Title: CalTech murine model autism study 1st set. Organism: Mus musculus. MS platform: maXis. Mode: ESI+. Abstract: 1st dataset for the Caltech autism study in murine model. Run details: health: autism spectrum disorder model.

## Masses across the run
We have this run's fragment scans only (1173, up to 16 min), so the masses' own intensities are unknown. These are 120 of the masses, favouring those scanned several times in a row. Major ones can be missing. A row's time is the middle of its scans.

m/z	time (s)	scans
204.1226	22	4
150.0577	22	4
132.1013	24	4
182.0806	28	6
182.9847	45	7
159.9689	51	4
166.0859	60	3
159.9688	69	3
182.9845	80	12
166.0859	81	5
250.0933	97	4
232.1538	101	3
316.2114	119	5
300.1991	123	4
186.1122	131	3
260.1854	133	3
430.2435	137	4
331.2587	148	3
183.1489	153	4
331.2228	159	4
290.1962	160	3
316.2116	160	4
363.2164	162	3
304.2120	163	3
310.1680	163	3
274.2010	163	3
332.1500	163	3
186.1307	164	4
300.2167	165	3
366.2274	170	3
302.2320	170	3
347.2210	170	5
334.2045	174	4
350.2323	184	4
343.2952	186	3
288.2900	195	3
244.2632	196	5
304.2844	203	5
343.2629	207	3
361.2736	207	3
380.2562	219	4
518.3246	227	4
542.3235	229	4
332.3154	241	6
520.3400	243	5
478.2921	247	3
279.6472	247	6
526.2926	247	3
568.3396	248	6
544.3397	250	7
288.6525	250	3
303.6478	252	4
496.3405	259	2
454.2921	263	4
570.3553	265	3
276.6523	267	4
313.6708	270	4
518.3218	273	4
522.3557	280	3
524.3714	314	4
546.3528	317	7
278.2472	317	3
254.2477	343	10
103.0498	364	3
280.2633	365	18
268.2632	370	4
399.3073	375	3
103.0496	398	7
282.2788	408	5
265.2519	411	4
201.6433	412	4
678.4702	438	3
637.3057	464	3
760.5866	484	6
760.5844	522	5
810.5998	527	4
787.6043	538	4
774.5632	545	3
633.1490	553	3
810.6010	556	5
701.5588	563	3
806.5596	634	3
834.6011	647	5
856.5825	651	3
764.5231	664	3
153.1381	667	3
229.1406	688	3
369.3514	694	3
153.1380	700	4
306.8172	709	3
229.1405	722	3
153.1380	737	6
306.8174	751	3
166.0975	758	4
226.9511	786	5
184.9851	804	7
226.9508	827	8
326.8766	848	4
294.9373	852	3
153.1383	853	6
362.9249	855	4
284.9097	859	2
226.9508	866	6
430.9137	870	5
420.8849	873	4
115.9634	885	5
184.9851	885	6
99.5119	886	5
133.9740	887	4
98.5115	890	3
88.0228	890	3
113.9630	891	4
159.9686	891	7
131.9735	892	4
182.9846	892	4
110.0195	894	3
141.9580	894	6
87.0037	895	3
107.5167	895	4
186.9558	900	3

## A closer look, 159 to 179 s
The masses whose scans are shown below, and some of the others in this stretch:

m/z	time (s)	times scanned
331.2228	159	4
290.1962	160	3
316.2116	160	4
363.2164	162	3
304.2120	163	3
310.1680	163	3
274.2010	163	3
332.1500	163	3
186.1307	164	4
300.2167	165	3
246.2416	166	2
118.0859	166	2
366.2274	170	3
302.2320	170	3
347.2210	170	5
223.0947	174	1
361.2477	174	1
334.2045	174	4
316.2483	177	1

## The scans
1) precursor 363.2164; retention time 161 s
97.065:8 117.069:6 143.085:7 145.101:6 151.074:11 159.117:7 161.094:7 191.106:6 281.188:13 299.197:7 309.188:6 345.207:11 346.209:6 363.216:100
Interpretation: C21H31O5+; most likely C21H30O5 as [M+H]+. No structure assigned. Estimated probability 0.91.
Peak assignments: 97.065 C6H9O+ | 117.069 C9H9+ | 143.085 C11H11+ | 145.101 C11H13+ | 151.074 C9H11O2+ | 159.117 C12H15+ | 191.106 C12H15O2+ (loss of C9H16O3) | 281.188 C20H25O+ | 345.207 C21H29O4+ (loss of H2O) | 363.216 C21H31O5+ precursor
Chance of each structure for C21H30O5 [M+H]+: CC12CCC(=O)C=C1CCC1C2C(O)CC2(C=O)C(C(O)CO)CCC12 0.07 | Hydrocortisone, CC12CCC(=O)C=C1CCC1C2C(O)CC2(C)C1CCC2(O)C(=O)CO 0.06 | CC12CCC(=O)C=C1CCC1C2C(O)CC2(C)C(C(O)C(=O)O)CCC12 0.05 | CC1=C2CC(=O)CCC2(C)C2C(O)CC3(C)C(CCC3(O)C(=O)O)C2C1 0.04 | something else 0.78

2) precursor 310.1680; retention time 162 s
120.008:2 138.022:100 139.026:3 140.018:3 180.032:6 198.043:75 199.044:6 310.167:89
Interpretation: Formula candidates: C16H25ClN3O+, score 0.28; C13H28NO5S+, score 0.27. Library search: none.

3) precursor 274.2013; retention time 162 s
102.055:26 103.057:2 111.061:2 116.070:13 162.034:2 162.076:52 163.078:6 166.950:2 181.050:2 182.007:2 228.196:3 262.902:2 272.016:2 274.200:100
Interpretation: C14H28NO4+; most likely C14H27NO4 as [M+H]+. No structure assigned. Estimated probability 0.79. Likely class: Carboxylic acids and derivatives. This scan alone may not settle the call.
Peak assignments: 102.055 C4H8NO2+ (loss of C10H20O2) | 116.070 C5H10NO2+ (loss of C9H18O2) | 162.076 C6H12NO4+ (loss of C8H16) | 228.196 C13H26NO2+ (loss of CH2O2) | 274.200 C14H28NO4+ precursor

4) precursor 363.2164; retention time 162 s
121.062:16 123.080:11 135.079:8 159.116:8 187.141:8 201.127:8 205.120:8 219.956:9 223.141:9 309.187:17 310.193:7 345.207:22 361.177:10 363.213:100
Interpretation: C21H31O5+; most likely C21H30O5 as [M+H]+. No structure assigned.

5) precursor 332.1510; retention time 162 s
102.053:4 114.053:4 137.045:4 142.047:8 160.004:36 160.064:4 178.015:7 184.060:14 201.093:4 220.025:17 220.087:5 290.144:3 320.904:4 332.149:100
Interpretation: Formula: undetermined. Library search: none.

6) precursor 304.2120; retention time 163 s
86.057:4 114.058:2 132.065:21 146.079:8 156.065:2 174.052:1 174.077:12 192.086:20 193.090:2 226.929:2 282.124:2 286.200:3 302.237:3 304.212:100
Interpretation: Precursor loses H2O to 286.200. Formula candidates: C15H30NO5+, score 0.91. Top candidate: [M+H]+ of C15H29NO5. If C15H30NO5+: fragment formulas: 286.200 C15H28NO4+, 192.086 C7H14NO5+, 174.077 C7H12NO4+, 156.065 C7H10NO3+, 132.065 C5H10NO3+. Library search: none.

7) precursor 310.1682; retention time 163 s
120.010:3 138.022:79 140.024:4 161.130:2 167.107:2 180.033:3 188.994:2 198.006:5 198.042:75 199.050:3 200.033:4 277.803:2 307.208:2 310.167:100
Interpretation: Formula candidates: C13H28NO5S+, score 0.22. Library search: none.

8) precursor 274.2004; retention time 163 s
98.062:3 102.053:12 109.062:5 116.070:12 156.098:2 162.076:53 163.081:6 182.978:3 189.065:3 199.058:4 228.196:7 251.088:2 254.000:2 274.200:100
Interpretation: C14H28NO4+; most likely C14H27NO4 as [M+H]+. No structure assigned. This scan alone may not settle the call. Estimated probability 0.72.
Peak assignments: 116.070 C5H10NO2+ (loss of C9H18O2) | 162.076 C6H12NO4+ (loss of C8H16) | 228.196 C13H26NO2+ (loss of CH2O2) | 274.200 C14H28NO4+ precursor

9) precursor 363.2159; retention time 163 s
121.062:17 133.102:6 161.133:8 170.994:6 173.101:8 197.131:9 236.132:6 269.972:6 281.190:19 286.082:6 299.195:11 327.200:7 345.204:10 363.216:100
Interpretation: C21H31O5+; most likely C21H30O5 as [M+H]+. No structure assigned.

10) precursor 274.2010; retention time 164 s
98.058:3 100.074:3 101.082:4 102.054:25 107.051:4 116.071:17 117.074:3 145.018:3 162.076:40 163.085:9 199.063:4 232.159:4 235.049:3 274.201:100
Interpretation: C14H28NO4+; most likely C14H27NO4 as [M+H]+. No structure assigned. Estimated probability 0.83.
Peak assignments: 100.074 C5H10NO+ (loss of C9H18O3) | 102.054 C4H8NO2+ (loss of C10H20O2) | 116.071 C5H10NO2+ (loss of C9H18O2) | 162.076 C6H12NO4+ (loss of C8H16) | 274.201 C14H28NO4+ precursor

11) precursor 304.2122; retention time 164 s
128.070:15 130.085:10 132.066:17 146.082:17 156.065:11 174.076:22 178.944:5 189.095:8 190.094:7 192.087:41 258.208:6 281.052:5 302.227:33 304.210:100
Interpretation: Best ion formula, uncertain: C15H30NO5+. Estimated probability 0.55.
Peak assignments: 128.070 C6H10NO2+ (loss of C9H20O3) | 130.085 C6H12NO2+ (loss of C9H18O3) | 132.066 C5H10NO3+ (loss of C10H20O2) | 146.082 C6H12NO3+ (loss of C9H18O2) | 156.065 C7H10NO3+ | 174.076 C7H12NO4+ (loss of C8H18O) | 192.087 C7H14NO5+ (loss of C8H16) | 304.210 C15H30NO5+ precursor
Chance of each structure for C15H29NO5 [M+H]+: 2-[carboxymethyl(3-octoxypropyl)amino]acetic acid, CCCCCCCCOCCCN(CC(=O)O)CC(=O)O 0.21 | something else 0.79

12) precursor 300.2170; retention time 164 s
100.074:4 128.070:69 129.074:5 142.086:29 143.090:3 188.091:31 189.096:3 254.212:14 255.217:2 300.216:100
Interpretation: C16H30NO4+; most likely C16H29NO4 as [M+H]+. No structure assigned. Estimated probability 0.99.
Peak assignments: 100.074 C5H10NO+ | 128.070 C6H10NO2+ (loss of C10H20O2) | 142.086 C7H12NO2+ (loss of C9H18O2) | 188.091 C8H14NO4+ (loss of C8H16) | 254.212 C15H28NO2+ (loss of CH2O2) | 300.216 C16H30NO4+ precursor
Chance of each structure for C16H29NO4 [M+H]+: 4-(2-ethylhexoxy)-4-oxo-2-pyrrolidin-1-ylbutanoic acid, CCCCC(CC)COC(=O)CC(C(=O)O)N1CCCC1 0.22 | CCCCC(CC)COC(=O)CCN1CCCC1C(=O)O (in silico) 0.08 | something else 0.70

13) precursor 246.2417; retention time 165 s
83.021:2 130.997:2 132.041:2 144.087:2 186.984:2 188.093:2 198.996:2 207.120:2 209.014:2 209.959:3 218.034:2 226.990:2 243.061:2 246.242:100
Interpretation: Best ion formula, uncertain: C14H32NO2+. This scan alone may not settle the call.

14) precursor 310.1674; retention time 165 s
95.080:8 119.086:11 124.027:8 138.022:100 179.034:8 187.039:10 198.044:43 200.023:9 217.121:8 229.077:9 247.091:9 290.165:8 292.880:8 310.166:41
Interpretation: Small ions: 119.086 C9H11+. Formula: undetermined. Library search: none.

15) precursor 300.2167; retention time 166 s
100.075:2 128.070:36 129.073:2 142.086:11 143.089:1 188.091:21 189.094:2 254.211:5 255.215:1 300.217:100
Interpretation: C16H30NO4+; most likely C16H29NO4 as [M+H]+. No structure assigned. Estimated probability 0.99.
Peak assignments: 100.075 C5H10NO+ | 128.070 C6H10NO2+ (loss of C10H20O2) | 142.086 C7H12NO2+ (loss of C9H18O2) | 188.091 C8H14NO4+ (loss of C8H16) | 254.211 C15H28NO2+ (loss of CH2O2) | 300.217 C16H30NO4+ precursor
Chance of each structure for C16H29NO4 [M+H]+: 4-(2-ethylhexoxy)-4-oxo-2-pyrrolidin-1-ylbutanoic acid, CCCCC(CC)COC(=O)CC(C(=O)O)N1CCCC1 0.22 | CCCCC(CC)COC(=O)CCN1CCCC1C(=O)O (in silico) 0.08 | something else 0.70

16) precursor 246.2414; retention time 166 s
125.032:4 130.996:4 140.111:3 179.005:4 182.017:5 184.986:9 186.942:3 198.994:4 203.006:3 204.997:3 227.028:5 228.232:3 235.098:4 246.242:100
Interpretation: Best ion formula, uncertain: C14H32NO2+. This scan alone may not settle the call.

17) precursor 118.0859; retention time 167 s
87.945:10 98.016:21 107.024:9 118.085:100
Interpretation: The ion is C5H12NO2+.

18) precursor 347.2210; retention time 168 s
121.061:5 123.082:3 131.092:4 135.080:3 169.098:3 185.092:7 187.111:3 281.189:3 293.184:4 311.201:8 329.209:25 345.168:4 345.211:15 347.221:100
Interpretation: C21H31O4+; most likely C21H30O4 as [M+H]+. No structure assigned.

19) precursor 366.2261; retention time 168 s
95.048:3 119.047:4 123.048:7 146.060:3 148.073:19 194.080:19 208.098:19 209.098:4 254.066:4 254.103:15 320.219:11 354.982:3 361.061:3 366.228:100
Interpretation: Best ion formula, uncertain: C20H32NO5+. Estimated probability 0.88.
Peak assignments: 95.048 C6H7O+ | 146.060 C9H8NO+ | 194.080 C10H12NO3+ (loss of C10H20O2) | 208.098 C11H14NO3+ (loss of C9H18O2) | 254.103 C12H16NO5+ (loss of C8H16) | 320.219 C19H30NO3+ (loss of CH2O2) | 366.228 C20H32NO5+ precursor

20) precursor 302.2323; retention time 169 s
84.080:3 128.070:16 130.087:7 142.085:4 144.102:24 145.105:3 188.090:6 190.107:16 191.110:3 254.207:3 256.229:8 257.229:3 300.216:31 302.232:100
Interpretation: The ion is C16H32NO4+. Estimated probability 0.97.
Peak assignments: 84.080 C5H10N+ | 128.070 C6H10NO2+ (loss of C10H22O2) | 130.087 C6H12NO2+ (loss of C10H20O2) | 142.085 C7H12NO2+ (loss of C9H20O2) | 144.102 C7H14NO2+ (loss of C9H18O2) | 188.090 C8H14NO4+ (loss of C8H18) | 190.107 C8H16NO4+ (loss of C8H16) | 302.232 C16H32NO4+ precursor

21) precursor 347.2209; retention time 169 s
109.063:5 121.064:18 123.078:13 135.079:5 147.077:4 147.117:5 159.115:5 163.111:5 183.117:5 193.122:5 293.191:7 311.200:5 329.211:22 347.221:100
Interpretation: C21H31O4+; most likely C21H30O4 as [M+H]+. No structure assigned. Estimated probability 0.94. Likely class: Steroids and steroid derivatives.
Peak assignments: 121.064 C8H9O+ | 135.079 C9H11O+ | 147.117 C11H15+ | 163.111 C11H15O+ (loss of C10H16O3) | 183.117 C14H15+ (loss of C7H16O4) | 193.122 C12H17O2+ (loss of C9H14O2) | 311.200 C21H27O2+ (loss of 2 H2O) | 329.211 C21H29O3+ (loss of H2O) | 347.221 C21H31O4+ precursor

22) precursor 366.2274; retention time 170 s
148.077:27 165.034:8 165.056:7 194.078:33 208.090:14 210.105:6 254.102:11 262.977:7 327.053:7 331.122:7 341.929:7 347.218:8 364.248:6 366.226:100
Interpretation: Best ion formula, uncertain: C20H32NO5+.

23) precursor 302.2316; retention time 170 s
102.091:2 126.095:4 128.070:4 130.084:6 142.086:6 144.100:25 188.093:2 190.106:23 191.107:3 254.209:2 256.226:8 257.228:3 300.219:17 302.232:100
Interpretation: Best ion formula, uncertain: C16H32NO4+. This scan alone may not settle the call. Estimated probability 0.71.
Peak assignments: 102.091 C5H12NO+ | 128.070 C6H10NO2+ (loss of C10H22O2) | 142.086 C7H12NO2+ (loss of C9H20O2) | 144.100 C7H14NO2+ (loss of C9H18O2) | 190.106 C8H16NO4+ (loss of C8H16) | 254.209 C15H28NO2+ (loss of CH4O2) | 256.226 C15H30NO2+ (loss of CH2O2) | 302.232 C16H32NO4+ precursor

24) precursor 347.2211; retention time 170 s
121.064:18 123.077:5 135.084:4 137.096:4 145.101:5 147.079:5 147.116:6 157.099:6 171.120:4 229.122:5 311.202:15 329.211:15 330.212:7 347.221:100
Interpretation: The ion is C21H31O4+. Estimated probability 1.00.
Peak assignments: 121.064 C8H9O+ | 137.096 C9H13O+ | 145.101 C11H13+ | 147.079 C10H11O+ | 147.116 C11H15+ | 229.122 C15H17O2+ (loss of C6H14O2) | 311.202 C21H27O2+ (loss of 2 H2O) | 329.211 C21H29O3+ (loss of H2O) | 347.221 C21H31O4+ precursor
Chance of each structure for C21H30O4 [M+H]+: 21-Deoxycortisol, CC(=O)C1(O)CCC2C3CCC4=CC(=O)CCC4(C)C3C(O)CC21C 0.11 | 11alpha,15alpha-Dihydroxypregn-4-ene-3,20-dione, CC(=O)C1CC(O)C2C3CCC4=CC(=O)CCC4(C)C3C(O)CC12C 0.04 | something else 0.85

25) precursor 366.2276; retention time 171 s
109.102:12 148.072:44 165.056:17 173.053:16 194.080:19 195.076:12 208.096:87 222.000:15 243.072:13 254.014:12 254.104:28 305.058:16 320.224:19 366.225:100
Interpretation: The ion is C20H32NO5+.

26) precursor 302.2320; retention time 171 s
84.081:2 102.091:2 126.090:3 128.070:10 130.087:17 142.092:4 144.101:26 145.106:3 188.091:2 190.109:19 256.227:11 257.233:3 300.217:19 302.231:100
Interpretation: The ion is C16H32NO4+. Estimated probability 0.97. Likely class: Carboxylic acids and derivatives.
Peak assignments: 84.081 C5H10N+ | 102.091 C5H12NO+ | 126.090 C7H12NO+ (loss of C9H20O3) | 128.070 C6H10NO2+ (loss of C10H22O2) | 130.087 C6H12NO2+ (loss of C10H20O2) | 144.101 C7H14NO2+ (loss of C9H18O2) | 188.091 C8H14NO4+ (loss of C8H18) | 256.227 C15H30NO2+ (loss of CH2O2) | 302.231 C16H32NO4+ precursor

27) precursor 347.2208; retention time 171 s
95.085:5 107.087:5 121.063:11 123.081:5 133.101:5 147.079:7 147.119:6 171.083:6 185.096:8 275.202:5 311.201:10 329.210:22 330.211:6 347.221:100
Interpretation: C21H31O4+; most likely C21H30O4 as [M+H]+. No structure assigned.

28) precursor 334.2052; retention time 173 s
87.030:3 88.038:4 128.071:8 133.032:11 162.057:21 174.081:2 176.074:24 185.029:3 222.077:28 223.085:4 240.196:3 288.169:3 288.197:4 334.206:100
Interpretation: C16H32NO4S+; most likely C16H31NO4S as [M+H]+. No structure assigned. Estimated probability 0.94. Likely class: Carboxylic acids and derivatives.
Peak assignments: 88.038 C3H6NO2+ | 133.032 C5H9O2S+ | 162.057 C6H12NO2S+ (loss of C10H20O2) | 176.074 C7H14NO2S+ (loss of C9H18O2) | 222.077 C8H16NO4S+ (loss of C8H16) | 240.196 C14H26NO2+ (loss of C2H6O2S) | 288.197 C15H30NO2S+ (loss of CH2O2) | 334.206 C16H32NO4S+ precursor

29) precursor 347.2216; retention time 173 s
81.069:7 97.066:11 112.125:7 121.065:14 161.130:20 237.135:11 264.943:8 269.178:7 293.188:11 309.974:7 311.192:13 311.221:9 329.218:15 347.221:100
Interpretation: The ion is C21H31O4+.

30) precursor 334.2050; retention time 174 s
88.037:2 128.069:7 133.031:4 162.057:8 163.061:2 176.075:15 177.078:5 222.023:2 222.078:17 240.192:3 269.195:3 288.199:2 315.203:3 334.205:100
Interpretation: C16H32NO4S+; most likely C16H31NO4S as [M+H]+. No structure assigned. This scan alone may not settle the call. Estimated probability 0.92.
Peak assignments: 128.069 C6H10NO2+ | 133.031 C5H9O2S+ | 162.057 C6H12NO2S+ (loss of C10H20O2) | 176.075 C7H14NO2S+ (loss of C9H18O2) | 222.078 C8H16NO4S+ (loss of C8H16) | 288.199 C15H30NO2S+ (loss of CH2O2) | 334.205 C16H32NO4S+ precursor

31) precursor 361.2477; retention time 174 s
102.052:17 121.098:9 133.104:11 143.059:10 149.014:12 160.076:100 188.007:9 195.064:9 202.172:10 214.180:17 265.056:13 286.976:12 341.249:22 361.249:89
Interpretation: Best ion formula, uncertain: C21H33N2O3+. Estimated probability 0.67.
Peak assignments: 143.059 C9H7N2+ | 160.076 C10H10NO+ | 202.172 C15H22+• | 214.180 C12H24NO2+ (loss of C9H9NO) | 361.249 C21H33N2O3+ precursor

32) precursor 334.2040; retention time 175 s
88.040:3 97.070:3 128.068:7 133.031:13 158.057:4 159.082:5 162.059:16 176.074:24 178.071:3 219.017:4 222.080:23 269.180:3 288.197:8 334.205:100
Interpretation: Best ion formula, uncertain: C16H32NO4S+. Estimated probability 0.59.
Peak assignments: 88.040 C3H6NO2+ | 133.031 C5H9O2S+ | 162.059 C6H12NO2S+ (loss of C10H20O2) | 176.074 C7H14NO2S+ (loss of C9H18O2) | 222.080 C8H16NO4S+ (loss of C8H16) | 288.197 C15H30NO2S+ (loss of CH2O2) | 334.205 C16H32NO4S+ precursor

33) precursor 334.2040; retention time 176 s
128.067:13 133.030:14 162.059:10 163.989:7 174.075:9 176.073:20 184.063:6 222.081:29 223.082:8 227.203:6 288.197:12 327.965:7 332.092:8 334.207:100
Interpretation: Precursor loses CH2O2 to 288.197. Formula: undetermined. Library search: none.

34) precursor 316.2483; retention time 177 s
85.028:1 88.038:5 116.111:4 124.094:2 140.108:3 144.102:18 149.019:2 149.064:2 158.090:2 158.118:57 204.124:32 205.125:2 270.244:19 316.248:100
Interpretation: Best ion formula, uncertain: C17H34NO4+. This scan alone may not settle the call.

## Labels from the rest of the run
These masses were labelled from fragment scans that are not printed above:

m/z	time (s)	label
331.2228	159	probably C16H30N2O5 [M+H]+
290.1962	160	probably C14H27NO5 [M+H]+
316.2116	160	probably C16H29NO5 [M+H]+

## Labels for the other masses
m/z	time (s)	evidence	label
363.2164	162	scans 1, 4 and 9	probably C21H30O5 [M+H]+
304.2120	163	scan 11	tentatively C15H30NO5+
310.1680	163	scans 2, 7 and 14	unknown
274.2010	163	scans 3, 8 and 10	probably C14H27NO4 [M+H]+
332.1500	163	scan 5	unknown
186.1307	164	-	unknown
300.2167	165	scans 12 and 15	probably C16H29NO4 [M+H]+
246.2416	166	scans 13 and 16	tentatively C14H32NO2+
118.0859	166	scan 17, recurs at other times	probably C5H12NO2+ (perhaps background, or a peak's tail)
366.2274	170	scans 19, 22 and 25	tentatively C20H32NO5+
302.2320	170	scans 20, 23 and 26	C16H32NO4+
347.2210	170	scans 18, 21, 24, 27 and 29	probably C21H30O4 [M+H]+
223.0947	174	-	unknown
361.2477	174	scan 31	tentatively C21H33N2O3+
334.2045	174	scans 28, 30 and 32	probably C16H31NO4S [M+H]+
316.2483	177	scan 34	tentatively C17H34NO4+